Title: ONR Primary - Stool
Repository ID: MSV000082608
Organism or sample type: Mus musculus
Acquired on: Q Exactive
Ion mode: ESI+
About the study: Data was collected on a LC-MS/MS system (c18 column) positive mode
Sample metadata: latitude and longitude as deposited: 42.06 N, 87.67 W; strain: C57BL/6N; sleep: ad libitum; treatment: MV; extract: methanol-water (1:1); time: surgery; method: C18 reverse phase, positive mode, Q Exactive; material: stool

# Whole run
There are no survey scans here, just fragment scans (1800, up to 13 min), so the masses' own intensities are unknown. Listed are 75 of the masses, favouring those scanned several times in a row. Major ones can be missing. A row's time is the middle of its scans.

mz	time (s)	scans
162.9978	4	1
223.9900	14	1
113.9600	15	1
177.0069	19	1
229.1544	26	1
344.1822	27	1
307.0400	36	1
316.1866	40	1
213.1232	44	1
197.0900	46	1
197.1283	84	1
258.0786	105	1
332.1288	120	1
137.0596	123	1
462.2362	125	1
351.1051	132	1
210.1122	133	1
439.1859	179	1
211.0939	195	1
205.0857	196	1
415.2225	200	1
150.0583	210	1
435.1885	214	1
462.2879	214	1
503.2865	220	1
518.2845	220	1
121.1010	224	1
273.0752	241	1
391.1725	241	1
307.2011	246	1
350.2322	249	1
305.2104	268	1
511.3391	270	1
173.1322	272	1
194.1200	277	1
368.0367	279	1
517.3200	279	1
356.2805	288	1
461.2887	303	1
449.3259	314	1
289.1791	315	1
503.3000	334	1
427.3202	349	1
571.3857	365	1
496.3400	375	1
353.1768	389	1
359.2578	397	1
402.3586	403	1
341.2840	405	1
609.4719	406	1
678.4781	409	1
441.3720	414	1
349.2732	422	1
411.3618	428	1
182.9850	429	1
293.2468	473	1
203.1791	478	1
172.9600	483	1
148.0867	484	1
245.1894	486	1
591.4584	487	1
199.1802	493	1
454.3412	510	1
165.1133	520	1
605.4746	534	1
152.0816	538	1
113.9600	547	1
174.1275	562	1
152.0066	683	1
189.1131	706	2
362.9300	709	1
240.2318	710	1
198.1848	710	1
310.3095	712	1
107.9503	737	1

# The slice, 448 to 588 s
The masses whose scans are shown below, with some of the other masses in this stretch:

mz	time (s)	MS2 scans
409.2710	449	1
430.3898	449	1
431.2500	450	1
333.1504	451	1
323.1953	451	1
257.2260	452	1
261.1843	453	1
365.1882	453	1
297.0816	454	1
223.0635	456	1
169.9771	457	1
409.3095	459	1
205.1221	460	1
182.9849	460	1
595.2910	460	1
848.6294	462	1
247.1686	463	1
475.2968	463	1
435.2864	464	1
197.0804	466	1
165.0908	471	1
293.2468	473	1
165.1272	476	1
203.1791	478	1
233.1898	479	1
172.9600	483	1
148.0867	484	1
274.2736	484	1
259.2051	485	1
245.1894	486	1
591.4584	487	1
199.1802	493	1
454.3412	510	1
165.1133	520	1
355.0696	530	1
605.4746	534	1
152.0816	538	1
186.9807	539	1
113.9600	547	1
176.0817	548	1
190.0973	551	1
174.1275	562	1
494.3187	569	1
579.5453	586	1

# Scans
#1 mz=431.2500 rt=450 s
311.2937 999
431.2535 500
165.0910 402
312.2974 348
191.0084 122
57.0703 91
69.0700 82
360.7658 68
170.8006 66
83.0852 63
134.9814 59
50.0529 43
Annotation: Small ions: 83.0852 C6H11+, 69.0700 C5H9+, 57.0703 C4H9+.

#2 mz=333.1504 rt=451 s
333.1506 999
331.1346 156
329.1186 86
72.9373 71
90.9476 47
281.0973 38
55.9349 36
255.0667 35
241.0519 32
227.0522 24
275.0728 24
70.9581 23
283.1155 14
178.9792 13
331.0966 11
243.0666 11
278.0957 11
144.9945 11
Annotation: Probably not a sample metabolite as such: iron adduct ion, FeC18H29O2+.

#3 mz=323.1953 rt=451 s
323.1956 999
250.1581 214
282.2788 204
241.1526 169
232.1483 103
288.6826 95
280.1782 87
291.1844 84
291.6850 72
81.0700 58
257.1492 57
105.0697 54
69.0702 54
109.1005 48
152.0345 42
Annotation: Small ions: 109.1005 C8H13+, 105.0697 C8H9+, 81.0700 C6H9+, 69.0702 C5H9+.

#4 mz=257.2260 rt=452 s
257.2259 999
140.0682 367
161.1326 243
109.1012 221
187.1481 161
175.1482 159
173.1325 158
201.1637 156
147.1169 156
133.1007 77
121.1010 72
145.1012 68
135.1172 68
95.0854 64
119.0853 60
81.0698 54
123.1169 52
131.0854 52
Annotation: Composition C19H29+; not identified further.
Peak formulas, by exact mass: m/z 81.0698 C6H9+; m/z 95.0854 C7H11+; m/z 109.1012 C8H13+; m/z 119.0853 C9H11+; m/z 121.1010 C9H13+; m/z 123.1169 C9H15+; m/z 131.0854 C10H11+; m/z 133.1007 C10H13+; m/z 135.1172 C10H15+; m/z 145.1012 C11H13+; m/z 147.1169 C11H15+; m/z 161.1326 C12H17+ loss of C7H12; m/z 173.1325 C13H17+ loss of C6H12; m/z 175.1482 C13H19+ loss of C6H10; m/z 187.1481 C14H19+ loss of C5H10; m/z 201.1637 C15H21+ loss of C4H8; m/z 257.2259 C19H29+ (precursor)

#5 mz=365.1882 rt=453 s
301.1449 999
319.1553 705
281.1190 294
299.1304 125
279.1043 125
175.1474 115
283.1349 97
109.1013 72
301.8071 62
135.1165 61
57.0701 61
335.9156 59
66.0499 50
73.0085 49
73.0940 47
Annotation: Small ions: 135.1165 C10H15+, 109.1013 C8H13+, 57.0701 C4H9+.

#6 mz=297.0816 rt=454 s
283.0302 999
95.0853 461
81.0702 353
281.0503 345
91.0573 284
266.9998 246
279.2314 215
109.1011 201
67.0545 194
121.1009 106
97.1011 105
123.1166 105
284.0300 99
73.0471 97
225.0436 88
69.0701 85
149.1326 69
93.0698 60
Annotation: Likely metal adduct ion.

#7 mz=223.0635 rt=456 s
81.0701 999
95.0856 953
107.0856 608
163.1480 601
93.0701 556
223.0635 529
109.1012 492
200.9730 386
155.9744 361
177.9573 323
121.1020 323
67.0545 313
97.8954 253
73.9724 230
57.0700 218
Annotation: Likely inorganic or metal-containing ion. A better scan would help confirm this.

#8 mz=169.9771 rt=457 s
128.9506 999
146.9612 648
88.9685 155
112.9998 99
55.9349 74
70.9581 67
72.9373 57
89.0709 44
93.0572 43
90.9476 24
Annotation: Likely inorganic or metal-containing ion.

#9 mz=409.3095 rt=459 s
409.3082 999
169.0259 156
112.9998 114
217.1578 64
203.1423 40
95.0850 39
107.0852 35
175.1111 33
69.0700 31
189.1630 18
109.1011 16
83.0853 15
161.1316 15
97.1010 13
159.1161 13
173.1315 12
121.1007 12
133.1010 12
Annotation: Ion formula probably C28H41O2+. A better scan would help confirm this.
Peak formulas, by exact mass: m/z 69.0700 C5H9+; m/z 83.0853 C6H11+; m/z 95.0850 C7H11+; m/z 97.1010 C7H13+; m/z 107.0852 C8H11+; m/z 109.1011 C8H13+; m/z 121.1007 C9H13+; m/z 133.1010 C10H13+; m/z 159.1161 C12H15+; m/z 161.1316 C12H17+; m/z 173.1315 C13H17+; m/z 175.1111 C12H15O+; m/z 189.1630 C14H21+; m/z 203.1423 C14H19O+; m/z 217.1578 C15H21O+; m/z 409.3082 C28H41O2+ (precursor)

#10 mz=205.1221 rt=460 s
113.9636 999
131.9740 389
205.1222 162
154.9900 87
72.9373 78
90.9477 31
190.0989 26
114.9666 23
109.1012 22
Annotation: Likely inorganic or metal-containing ion.

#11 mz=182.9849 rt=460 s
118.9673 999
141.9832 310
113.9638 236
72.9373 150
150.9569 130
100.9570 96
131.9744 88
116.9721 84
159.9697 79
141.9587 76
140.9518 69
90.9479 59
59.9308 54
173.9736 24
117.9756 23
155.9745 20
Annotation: Likely inorganic or metal-containing ion.

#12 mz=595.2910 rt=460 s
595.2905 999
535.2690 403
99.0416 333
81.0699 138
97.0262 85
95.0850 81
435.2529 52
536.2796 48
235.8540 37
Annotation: Candidate ion formulas, none certain: C29H48NaO9S+, score 0.39. Precursor loses C2H4O2 to 535.2690. Small ions: 95.0850 C7H11+, 81.0699 C6H9+.

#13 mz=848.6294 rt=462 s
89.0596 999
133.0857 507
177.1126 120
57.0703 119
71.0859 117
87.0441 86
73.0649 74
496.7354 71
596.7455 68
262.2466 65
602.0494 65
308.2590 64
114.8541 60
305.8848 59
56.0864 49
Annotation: Ion C42H90NO15+, likely [M+NH4]+ of C42H86O15; structure open. Likely class: Organooxygen compounds.
Peak formulas, by exact mass: m/z 57.0703 C4H9+; m/z 71.0859 C5H11+; m/z 73.0649 C4H9O+; m/z 87.0441 C4H7O2+; m/z 89.0596 C4H9O2+; m/z 133.0857 C6H13O3+; m/z 177.1126 C8H17O4+; m/z 308.2590 C19H34NO2+

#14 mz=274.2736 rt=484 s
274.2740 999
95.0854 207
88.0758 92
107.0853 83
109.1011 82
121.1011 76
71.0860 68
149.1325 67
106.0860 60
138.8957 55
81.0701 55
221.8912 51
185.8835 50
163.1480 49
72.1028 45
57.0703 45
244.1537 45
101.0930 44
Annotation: Composition C16H36NO2+; not identified further.
Peak formulas, by exact mass: m/z 57.0703 C4H9+; m/z 71.0860 C5H11+; m/z 81.0701 C6H9+; m/z 88.0758 C4H10NO+; m/z 95.0854 C7H11+; m/z 106.0860 C4H12NO2+; m/z 107.0853 C8H11+; m/z 109.1011 C8H13+; m/z 121.1011 C9H13+; m/z 149.1325 C11H17+; m/z 274.2740 C16H36NO2+ (precursor)
Candidates, with the chance of each: Palmitic acid, CCCCCCCCCCCCCCCC(=O)O as [M+NH4]+, p=0.13; Methyl pentadecanoate, CCCCCCCCCCCCCCC(=O)OC as [M+NH4]+, p=0.05; Lauryldiethanolamine, CCCCCCCCCCCCN(CCO)CCO as [M+H]+, p=0.04; none of these, p=0.78

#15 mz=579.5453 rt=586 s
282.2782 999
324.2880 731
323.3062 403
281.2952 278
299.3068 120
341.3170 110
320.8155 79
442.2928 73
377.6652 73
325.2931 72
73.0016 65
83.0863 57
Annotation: Ion C36H71N2O3+, likely [M+H]+ of C36H70N2O3; structure open. Likely class: Fatty Acyls.
Peak formulas, by exact mass: m/z 83.0863 C6H11+; m/z 281.2952 C18H37N2+; m/z 282.2782 C18H36NO+; m/z 323.3062 C20H39N2O+; m/z 341.3170 C20H41N2O2+
Candidates for C36H70N2O3 [M+H]+, with the chance of each: CCCCCCCCCCCCCCCC(=O)NCCN(C(C)=O)C(=O)CCCCCCCCCCCCCCC (in silico), p=0.22; none of these, p=0.78

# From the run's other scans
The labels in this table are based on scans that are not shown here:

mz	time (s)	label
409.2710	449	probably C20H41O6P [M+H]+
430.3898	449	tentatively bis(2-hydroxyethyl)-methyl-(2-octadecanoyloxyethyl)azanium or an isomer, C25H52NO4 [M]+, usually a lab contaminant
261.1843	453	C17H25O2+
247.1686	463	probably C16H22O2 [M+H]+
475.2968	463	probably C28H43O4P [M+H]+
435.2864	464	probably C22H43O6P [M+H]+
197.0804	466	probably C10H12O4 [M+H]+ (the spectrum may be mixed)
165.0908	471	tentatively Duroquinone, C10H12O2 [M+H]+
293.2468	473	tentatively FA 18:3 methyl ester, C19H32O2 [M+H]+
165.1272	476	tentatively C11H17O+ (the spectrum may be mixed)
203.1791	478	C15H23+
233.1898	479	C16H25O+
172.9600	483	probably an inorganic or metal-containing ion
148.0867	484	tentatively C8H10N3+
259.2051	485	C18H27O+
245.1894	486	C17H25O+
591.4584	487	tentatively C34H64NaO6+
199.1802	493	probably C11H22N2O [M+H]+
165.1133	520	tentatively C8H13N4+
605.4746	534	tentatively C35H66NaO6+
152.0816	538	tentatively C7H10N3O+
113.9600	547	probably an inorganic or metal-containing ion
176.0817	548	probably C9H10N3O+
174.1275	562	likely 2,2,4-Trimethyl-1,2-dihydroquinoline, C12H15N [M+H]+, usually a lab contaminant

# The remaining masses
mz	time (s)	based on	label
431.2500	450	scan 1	unassigned
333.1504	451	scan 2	probably an iron adduct ion
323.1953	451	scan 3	unassigned
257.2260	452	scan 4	C19H29+
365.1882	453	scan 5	unassigned
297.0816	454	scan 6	probably a metal adduct ion
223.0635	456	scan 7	probably an inorganic or metal-containing ion
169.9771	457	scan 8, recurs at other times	probably an inorganic or metal-containing ion (perhaps background, or a peak's tail)
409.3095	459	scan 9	tentatively C28H41O2+
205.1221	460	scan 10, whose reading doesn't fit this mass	unassigned
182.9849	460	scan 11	probably an inorganic or metal-containing ion
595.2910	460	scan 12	unassigned
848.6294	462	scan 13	probably C42H86O15 [M+NH4]+, in a PEG-type series, so probably a contaminant
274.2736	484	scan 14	C16H36NO2+
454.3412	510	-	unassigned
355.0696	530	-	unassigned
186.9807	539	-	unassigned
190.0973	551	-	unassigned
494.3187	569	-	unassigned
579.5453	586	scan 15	probably C36H70N2O3 [M+H]+